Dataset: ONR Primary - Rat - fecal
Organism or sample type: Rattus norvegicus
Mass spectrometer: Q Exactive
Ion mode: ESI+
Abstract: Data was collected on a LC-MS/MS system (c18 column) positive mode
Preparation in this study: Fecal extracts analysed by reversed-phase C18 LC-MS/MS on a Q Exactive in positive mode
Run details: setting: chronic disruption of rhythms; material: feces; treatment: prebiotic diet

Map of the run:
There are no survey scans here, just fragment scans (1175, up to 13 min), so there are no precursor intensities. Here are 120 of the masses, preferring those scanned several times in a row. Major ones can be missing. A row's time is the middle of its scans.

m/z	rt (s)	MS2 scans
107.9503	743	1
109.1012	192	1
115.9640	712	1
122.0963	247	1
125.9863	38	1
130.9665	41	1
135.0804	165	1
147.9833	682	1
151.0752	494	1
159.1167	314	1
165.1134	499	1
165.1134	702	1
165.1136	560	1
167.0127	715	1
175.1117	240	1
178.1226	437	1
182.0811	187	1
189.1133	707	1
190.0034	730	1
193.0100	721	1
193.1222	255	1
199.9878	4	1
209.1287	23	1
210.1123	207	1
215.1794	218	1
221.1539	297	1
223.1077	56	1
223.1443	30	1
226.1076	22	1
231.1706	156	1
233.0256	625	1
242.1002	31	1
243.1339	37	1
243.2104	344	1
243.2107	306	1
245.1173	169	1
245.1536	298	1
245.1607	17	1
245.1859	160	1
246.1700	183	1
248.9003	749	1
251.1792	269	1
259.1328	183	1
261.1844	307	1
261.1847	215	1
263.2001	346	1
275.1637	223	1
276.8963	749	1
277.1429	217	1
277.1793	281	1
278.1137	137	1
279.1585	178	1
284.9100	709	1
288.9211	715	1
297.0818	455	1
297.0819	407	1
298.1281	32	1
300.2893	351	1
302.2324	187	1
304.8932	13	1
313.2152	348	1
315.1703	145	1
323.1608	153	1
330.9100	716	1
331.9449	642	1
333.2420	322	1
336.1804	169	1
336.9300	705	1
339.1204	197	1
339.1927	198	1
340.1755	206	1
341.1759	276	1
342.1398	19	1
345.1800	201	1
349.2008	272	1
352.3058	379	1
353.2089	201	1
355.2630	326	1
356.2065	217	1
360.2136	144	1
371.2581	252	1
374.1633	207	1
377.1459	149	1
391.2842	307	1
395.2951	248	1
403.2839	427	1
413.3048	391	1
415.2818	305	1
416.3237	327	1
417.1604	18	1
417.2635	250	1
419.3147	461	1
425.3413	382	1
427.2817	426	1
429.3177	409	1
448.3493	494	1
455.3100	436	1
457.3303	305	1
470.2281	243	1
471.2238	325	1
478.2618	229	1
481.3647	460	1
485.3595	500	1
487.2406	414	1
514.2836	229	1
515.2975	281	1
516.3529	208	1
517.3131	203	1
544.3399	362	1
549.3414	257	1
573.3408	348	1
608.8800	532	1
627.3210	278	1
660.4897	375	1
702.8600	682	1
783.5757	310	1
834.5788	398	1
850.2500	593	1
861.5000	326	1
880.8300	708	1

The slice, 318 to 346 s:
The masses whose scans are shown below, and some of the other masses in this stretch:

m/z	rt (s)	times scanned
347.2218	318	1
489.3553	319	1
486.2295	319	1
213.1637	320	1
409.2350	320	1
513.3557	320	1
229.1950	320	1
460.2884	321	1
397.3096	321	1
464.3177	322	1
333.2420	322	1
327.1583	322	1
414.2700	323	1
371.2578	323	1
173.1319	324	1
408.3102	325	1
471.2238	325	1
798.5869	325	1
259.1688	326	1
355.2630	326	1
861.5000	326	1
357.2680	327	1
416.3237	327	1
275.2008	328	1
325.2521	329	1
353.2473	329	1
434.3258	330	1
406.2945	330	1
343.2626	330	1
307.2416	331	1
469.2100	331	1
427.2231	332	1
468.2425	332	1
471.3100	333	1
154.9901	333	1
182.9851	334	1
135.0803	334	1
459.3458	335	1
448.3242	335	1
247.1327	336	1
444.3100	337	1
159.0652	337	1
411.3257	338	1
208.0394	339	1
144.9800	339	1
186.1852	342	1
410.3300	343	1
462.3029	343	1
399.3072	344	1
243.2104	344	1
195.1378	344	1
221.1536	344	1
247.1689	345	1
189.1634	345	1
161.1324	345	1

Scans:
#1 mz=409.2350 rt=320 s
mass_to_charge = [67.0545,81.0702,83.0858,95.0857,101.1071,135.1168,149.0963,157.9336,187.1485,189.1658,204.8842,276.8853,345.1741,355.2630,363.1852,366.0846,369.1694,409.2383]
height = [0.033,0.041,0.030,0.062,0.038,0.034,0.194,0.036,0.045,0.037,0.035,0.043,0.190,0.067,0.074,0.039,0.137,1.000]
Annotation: Small ions: 149.0963 C10H13O+, 135.1168 C10H15+, 101.1071 C5H13N2+, 95.0857 C7H11+, 83.0858 C6H11+, 81.0702 C6H9+, 67.0545 C5H7+. No formula scored well. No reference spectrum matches.

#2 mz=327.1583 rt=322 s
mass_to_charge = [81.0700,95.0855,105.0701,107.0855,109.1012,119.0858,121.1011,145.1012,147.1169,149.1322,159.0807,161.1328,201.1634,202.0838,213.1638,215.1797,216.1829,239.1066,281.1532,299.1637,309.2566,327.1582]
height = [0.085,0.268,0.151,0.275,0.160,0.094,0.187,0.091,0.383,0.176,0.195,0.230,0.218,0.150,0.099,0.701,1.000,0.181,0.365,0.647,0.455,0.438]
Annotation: Ion formula probably C20H23O4+. A better scan would help confirm this. (p = 0.87).
Peak assignments: 81.0700 C6H9+ | 95.0855 C7H11+ | 105.0701 C8H9+ | 107.0855 C8H11+ | 109.1012 C8H13+ | 119.0858 C9H11+ | 121.1011 C9H13+ | 145.1012 C11H13+ | 147.1169 C11H15+ | 149.1322 C11H17+ | 159.0807 C11H11O+ | 161.1328 C12H17+ | 213.1638 C16H21+ | 239.1066 C16H15O2+ loss of C4H8O2 | 281.1532 C19H21O2+ loss of CH2O2 | 299.1637 C19H23O3+ loss of CO | 327.1582 C20H23O4+ (precursor)
Ranked candidates for C20H22O4 [M+H]+: triptonolide, CC(C)c1ccc2c(c1O)C(=O)CC1C3=C(CCC21C)C(=O)OC3 0.19 | CC(C)C1=CC2=CC3OC(=O)C4(C)CCC=C(C2=C(O)C1=O)C34C 0.09 | CC(C)c1cc2c(cc1O)C1(C)CCCC3(C)C(=O)OC(=C31)C2=O 0.07 | Triptoquinonide, CC(C)C1=CC(=O)C2=C(CCC3C4=C(CCC23C)C(=O)OC4)C1=O 0.04 | none of these 0.61

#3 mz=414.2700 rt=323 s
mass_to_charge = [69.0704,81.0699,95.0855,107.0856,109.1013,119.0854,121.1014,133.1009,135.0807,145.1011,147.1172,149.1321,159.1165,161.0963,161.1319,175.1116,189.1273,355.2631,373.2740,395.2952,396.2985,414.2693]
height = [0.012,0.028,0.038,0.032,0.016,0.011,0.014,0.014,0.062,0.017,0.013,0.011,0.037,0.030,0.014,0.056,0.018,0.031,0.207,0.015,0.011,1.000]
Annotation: Small ions: 161.1319 C12H17+, 159.1165 C12H15+, 149.1321 C11H17+, 147.1172 C11H15+, 145.1011 C11H13+, 135.0807 C9H11O+, 133.1009 C10H13+, 121.1014 C9H13+, 119.0854 C9H11+, 109.1013 C8H13+, 107.0856 C8H11+, 95.0855 C7H11+, 81.0699 C6H9+, 69.0704 C5H9+. No formula scored well. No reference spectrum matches.

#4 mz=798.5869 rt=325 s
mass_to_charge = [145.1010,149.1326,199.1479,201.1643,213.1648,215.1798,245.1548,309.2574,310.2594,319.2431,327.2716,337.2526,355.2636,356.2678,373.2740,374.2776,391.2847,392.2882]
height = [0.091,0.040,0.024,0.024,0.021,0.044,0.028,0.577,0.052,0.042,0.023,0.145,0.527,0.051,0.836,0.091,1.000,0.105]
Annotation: Likely 12-Ketolithocholic acid, CC(CCC(=O)O)C1CCC2C3CCC4CC(O)CCC4(C)C3CC(=O)C12C or a close isomer (C24H38O4, [2M+NH4]+). (p = 0.75). Likely class: Steroids and steroid derivatives. Another ion of the same compound would help confirm this.
Peak assignments: 145.1010 C11H13+ | 215.1798 C16H23+ | 309.2574 C23H33+ | 319.2431 C24H31+ | 337.2526 C24H33O+ | 355.2636 C24H35O2+ | 373.2740 C24H37O3+ | 391.2847 C24H39O4+

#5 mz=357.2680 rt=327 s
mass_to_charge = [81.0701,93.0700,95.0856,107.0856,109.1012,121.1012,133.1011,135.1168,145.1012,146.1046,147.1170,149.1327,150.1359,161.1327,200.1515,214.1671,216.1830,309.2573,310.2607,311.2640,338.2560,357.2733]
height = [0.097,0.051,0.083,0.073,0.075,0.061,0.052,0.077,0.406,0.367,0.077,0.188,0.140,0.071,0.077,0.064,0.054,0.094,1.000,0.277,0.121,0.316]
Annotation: Small ions: 149.1327 C11H17+, 147.1170 C11H15+, 145.1012 C11H13+, 135.1168 C10H15+, 133.1011 C10H13+, 121.1012 C9H13+, 109.1012 C8H13+, 107.0856 C8H11+, 95.0856 C7H11+, 93.0700 C7H9+, 81.0701 C6H9+. No formula scored well. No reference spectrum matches.

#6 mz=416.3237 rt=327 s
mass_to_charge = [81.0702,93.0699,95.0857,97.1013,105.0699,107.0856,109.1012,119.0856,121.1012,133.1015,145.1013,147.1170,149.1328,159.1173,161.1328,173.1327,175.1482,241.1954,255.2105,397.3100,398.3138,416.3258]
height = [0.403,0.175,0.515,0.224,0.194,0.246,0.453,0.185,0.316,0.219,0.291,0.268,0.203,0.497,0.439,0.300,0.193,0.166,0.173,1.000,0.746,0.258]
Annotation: Ion formula C27H43O3+; adduct and structure open. (p = 0.98) Likely class: Steroids and steroid derivatives. What was isolated is the M+1 isotope of that ion.

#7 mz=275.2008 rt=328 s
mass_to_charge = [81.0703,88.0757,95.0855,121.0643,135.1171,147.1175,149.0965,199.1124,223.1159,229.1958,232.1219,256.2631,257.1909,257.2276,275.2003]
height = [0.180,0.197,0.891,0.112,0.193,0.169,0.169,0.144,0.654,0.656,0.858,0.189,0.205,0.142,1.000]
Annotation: Ion formula C18H27O2+; adduct and structure open. A better scan would help confirm this. (p = 0.97).
Peak assignments: 81.0703 C6H9+ | 95.0855 C7H11+ | 121.0643 C8H9O+ | 135.1171 C10H15+ | 147.1175 C11H15+ | 149.0965 C10H13O+ | 229.1958 C17H25+ loss of CH2O2 | 257.1909 C18H25O+ loss of H2O | 275.2003 C18H27O2+ (precursor)

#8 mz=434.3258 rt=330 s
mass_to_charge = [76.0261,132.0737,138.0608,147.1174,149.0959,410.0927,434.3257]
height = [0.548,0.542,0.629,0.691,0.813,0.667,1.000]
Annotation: Ion formula probably C26H44NO4+.

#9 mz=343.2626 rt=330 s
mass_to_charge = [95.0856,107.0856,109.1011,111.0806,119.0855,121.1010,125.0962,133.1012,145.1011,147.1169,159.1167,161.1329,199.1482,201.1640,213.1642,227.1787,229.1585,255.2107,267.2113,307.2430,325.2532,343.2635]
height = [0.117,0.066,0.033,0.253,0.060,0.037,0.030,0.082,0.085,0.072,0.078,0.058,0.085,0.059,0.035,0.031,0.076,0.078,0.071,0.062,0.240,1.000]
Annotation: Ion formula C23H35O2+; adduct and structure open. (p = 1.00).
Peak assignments: 95.0856 C7H11+ | 107.0856 C8H11+ | 109.1011 C8H13+ | 111.0806 C7H11O+ | 119.0855 C9H11+ | 121.1010 C9H13+ | 125.0962 C8H13O+ | 133.1012 C10H13+ | 145.1011 C11H13+ | 147.1169 C11H15+ | 159.1167 C12H15+ | 161.1329 C12H17+ | 199.1482 C15H19+ | 201.1640 C15H21+ | 213.1642 C16H21+ | 227.1787 C17H23+ | 229.1585 C16H21O+ | 255.2107 C19H27+ loss of C4H8O2 | 267.2113 C20H27+ loss of C3H8O2 | 307.2430 C23H31+ loss of 2 H2O | 325.2532 C23H33O+ loss of H2O | 343.2635 C23H35O2+ (precursor)

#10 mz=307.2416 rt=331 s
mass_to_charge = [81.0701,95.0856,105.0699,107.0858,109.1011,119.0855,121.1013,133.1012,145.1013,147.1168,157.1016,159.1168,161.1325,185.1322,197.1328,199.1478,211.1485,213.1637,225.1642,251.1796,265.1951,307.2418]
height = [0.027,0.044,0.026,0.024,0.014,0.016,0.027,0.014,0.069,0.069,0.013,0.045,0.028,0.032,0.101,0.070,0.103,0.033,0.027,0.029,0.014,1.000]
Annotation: Ion formula C23H31+; adduct and structure open. Possibly formed in the source. (p = 0.91).
Peak assignments: 81.0701 C6H9+ | 95.0856 C7H11+ | 105.0699 C8H9+ | 107.0858 C8H11+ | 109.1011 C8H13+ | 119.0855 C9H11+ | 121.1013 C9H13+ | 133.1012 C10H13+ | 145.1013 C11H13+ | 147.1168 C11H15+ | 157.1016 C12H13+ | 159.1168 C12H15+ | 161.1325 C12H17+ | 185.1322 C14H17+ | 197.1328 C15H17+ | 199.1478 C15H19+ | 211.1485 C16H19+ loss of C7H12 | 213.1637 C16H21+ loss of C7H10 | 225.1642 C17H21+ loss of C6H10 | 251.1796 C19H23+ loss of C4H8 | 265.1951 C20H25+ loss of C3H6 | 307.2418 C23H31+ (precursor)

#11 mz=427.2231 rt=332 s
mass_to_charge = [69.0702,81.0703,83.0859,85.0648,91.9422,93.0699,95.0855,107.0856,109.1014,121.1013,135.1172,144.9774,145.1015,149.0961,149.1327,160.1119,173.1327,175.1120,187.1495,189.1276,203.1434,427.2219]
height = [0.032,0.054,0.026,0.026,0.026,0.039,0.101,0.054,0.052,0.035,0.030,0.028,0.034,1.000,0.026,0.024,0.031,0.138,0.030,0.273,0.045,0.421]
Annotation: Small ions: 149.0961 C10H13O+, 109.1014 C8H13+, 107.0856 C8H11+, 95.0855 C7H11+, 81.0703 C6H9+. Formula candidates: C22H36O6P+, score 0.26. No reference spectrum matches.

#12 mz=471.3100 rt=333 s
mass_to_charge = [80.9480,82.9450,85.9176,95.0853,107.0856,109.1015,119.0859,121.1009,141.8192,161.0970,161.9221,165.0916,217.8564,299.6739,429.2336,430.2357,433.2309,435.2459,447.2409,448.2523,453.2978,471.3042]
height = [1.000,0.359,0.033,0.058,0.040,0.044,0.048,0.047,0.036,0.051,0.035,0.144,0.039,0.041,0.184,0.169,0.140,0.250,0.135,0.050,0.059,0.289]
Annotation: Ion formula probably C27H44NaO5+. A better scan would help confirm this. Some main peaks are unassigned, so the spectrum may be mixed.

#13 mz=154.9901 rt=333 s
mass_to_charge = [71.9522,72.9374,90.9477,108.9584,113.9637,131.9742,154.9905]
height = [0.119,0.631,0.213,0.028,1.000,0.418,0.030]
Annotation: Reads as inorganic or metal-containing ion. (p = 0.80)

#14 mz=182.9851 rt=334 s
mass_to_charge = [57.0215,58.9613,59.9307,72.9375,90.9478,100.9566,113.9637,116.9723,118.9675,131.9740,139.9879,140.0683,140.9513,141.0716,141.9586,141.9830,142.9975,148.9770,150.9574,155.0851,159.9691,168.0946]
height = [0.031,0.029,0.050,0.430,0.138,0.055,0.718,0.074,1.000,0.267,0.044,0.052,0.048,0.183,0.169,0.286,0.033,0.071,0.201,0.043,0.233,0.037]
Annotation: Reads as inorganic or metal-containing ion. (p = 0.80)

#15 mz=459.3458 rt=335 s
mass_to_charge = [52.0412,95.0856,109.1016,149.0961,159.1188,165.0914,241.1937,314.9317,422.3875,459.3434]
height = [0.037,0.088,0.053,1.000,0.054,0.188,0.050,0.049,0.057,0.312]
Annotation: Small ions: 149.0961 C10H13O+, 109.1016 C8H13+, 95.0856 C7H11+. Formula candidates: C29H47O4+, score 0.43. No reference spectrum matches.

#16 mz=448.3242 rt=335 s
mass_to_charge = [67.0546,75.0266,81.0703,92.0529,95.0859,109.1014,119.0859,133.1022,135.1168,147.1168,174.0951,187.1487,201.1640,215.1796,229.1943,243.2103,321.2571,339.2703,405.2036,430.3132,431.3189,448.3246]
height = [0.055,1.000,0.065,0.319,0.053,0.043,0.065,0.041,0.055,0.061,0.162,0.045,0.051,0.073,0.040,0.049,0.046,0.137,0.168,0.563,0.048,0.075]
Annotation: Ion formula probably C27H46NO2S+. (p = 0.84).
Peak assignments: 67.0546 C5H7+ | 75.0266 C3H7S+ | 81.0703 C6H9+ | 92.0529 C3H10NS+ | 95.0859 C7H11+ | 109.1014 C8H13+ | 119.0859 C9H11+ | 133.1022 C10H13+ | 135.1168 C10H15+ | 147.1168 C11H15+ | 174.0951 C8H16NOS+ | 187.1487 C14H19+ | 201.1640 C15H21+ | 215.1796 C16H23+ | 229.1943 C17H25+ | 243.2103 C18H27+ | 321.2571 C24H33+ | 430.3132 C27H44NOS+ loss of H2O | 448.3246 C27H46NO2S+ (precursor)

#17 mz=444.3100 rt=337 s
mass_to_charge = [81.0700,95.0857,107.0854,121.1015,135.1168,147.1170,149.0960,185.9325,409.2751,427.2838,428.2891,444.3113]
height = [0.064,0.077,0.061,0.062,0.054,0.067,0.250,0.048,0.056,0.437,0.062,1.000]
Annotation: Ion formula C27H42NO4+; adduct and structure open. (p = 0.93).
Peak assignments: 81.0700 C6H9+ | 95.0857 C7H11+ | 107.0854 C8H11+ | 121.1015 C9H13+ | 135.1168 C10H15+ | 147.1170 C11H15+ | 149.0960 C10H13O+ | 409.2751 C27H37O3+ loss of H2O + NH3 | 427.2838 C27H39O4+ loss of NH3 | 444.3113 C27H42NO4+ (precursor)

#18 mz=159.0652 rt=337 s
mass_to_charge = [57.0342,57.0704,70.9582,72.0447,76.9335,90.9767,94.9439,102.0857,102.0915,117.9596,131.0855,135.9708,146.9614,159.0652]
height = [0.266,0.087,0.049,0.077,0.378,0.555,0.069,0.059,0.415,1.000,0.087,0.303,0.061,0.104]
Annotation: Reads as inorganic or metal-containing ion. A better scan would help confirm this. (p = 0.78)

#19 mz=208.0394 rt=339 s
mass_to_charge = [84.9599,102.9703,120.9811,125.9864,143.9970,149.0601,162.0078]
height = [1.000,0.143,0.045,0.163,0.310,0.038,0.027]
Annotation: Reads as calcium adduct ion (CaC7H10N3O2+). (p = 0.80)

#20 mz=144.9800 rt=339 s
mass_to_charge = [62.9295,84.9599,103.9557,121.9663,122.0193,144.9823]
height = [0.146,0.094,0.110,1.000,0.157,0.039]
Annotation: Reads as inorganic or metal-containing ion. (p = 0.80)

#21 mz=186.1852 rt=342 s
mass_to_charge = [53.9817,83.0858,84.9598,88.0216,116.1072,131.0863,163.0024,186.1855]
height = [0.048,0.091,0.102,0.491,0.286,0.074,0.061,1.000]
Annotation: Ion formula C11H24NO+; adduct and structure open. A better scan would help confirm this.

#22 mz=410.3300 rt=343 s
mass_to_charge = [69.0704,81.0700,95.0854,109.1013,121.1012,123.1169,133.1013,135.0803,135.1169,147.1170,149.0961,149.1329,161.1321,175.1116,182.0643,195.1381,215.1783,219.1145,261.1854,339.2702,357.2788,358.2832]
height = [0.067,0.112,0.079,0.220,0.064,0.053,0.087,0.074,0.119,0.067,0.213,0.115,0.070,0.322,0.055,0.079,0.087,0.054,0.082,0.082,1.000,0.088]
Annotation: Small ions: 161.1321 C12H17+, 149.1329 C11H17+, 149.0961 C10H13O+, 147.1170 C11H15+, 135.1169 C10H15+, 133.1013 C10H13+, 123.1169 C9H15+, 121.1012 C9H13+, 109.1013 C8H13+, 95.0854 C7H11+, 81.0700 C6H9+, 69.0704 C5H9+. No formula scored well. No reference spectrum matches.

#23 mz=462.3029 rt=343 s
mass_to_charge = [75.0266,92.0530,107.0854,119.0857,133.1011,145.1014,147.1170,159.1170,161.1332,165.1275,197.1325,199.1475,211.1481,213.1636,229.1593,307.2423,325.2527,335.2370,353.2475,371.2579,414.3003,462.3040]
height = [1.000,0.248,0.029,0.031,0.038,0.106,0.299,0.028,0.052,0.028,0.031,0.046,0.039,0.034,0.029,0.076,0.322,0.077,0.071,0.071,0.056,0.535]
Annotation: C27H44NO3S+; most likely C27H43NO3S as [M+H]+. No structure assigned. (p = 0.86). Likely class: Steroids and steroid derivatives.
Peak assignments: 75.0266 C3H7S+ | 92.0530 C3H10NS+ | 145.1014 C11H13+ | 147.1170 C11H15+ | 161.1332 C12H17+ | 199.1475 C15H19+ | 307.2423 C23H31+ | 325.2527 C23H33O+ | 335.2370 C24H31O+ | 353.2475 C24H33O2+ | 371.2579 C24H35O3+ loss of C3H9NS | 414.3003 C26H40NO3+ loss of CH4S | 462.3040 C27H44NO3S+ (precursor)

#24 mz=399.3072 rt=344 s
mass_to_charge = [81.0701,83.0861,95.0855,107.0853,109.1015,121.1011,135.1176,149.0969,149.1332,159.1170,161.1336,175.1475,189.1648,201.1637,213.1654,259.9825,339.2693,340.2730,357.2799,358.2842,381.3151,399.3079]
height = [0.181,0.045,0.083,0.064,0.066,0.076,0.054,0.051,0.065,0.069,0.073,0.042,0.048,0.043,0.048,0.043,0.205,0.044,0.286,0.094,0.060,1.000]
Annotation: Small ions: 159.1170 C12H15+, 149.1332 C11H17+, 149.0969 C10H13O+, 135.1176 C10H15+, 121.1011 C9H13+, 109.1015 C8H13+, 107.0853 C8H11+, 95.0855 C7H11+, 83.0861 C6H11+, 81.0701 C6H9+. No formula scored well. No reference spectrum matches.

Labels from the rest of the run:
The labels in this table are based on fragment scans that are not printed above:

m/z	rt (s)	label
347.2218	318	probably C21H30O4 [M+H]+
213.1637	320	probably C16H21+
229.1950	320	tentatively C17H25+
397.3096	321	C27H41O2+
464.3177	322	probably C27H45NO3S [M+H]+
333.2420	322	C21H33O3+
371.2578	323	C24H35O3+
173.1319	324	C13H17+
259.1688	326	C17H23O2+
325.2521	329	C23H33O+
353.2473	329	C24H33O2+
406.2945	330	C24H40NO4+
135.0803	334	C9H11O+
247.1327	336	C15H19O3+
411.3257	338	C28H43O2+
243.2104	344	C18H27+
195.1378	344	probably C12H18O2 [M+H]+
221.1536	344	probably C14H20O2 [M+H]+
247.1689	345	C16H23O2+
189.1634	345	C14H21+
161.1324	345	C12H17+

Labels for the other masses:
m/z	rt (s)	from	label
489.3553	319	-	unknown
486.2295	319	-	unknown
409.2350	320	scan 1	unknown
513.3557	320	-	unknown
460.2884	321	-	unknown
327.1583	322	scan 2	tentatively C20H23O4+
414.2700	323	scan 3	unknown
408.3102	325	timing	probably [M+NH4]+ of the molecule that gives 798.5869 (likely 12-Ketolithocholic acid or an isomer)
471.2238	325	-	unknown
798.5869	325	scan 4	likely 12-Ketolithocholic acid or an isomer, C24H38O4 [2M+NH4]+
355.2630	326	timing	probably [M+H-2H2O]+ of the molecule that gives 798.5869 (likely 12-Ketolithocholic acid or an isomer)
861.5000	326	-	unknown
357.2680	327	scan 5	unknown
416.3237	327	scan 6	perhaps an isotope peak of C27H43O3+
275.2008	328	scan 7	probably C18H27O2+
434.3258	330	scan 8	tentatively C26H44NO4+
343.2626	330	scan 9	C23H35O2+
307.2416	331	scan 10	probably C23H31+
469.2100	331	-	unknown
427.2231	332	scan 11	unknown
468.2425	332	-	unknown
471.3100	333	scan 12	tentatively C27H44NaO5+ (the spectrum may be mixed)
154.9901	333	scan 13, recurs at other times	probably an inorganic or metal-containing ion (perhaps background, or a peak's tail)
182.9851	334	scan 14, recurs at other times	probably an inorganic or metal-containing ion (perhaps background, or a peak's tail)
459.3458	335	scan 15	unknown
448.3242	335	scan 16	tentatively C27H46NO2S+
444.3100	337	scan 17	C27H42NO4+
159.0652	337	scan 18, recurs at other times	probably an inorganic or metal-containing ion (perhaps background, or a peak's tail)
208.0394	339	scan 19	probably a calcium adduct ion
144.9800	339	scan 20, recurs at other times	probably an inorganic or metal-containing ion (perhaps background, or a peak's tail)
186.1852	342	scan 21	probably C11H24NO+
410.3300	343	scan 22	unknown
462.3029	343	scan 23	probably C27H43NO3S [M+H]+
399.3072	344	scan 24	unknown

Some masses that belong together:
- At 325 s, 3 masses probably come from one molecule, likely 12-Ketolithocholic acid or an isomer (C24H38O4): 798.5869 [2M+NH4]+, 408.3102 [M+NH4]+ and 355.2630 [M+H-2H2O]+.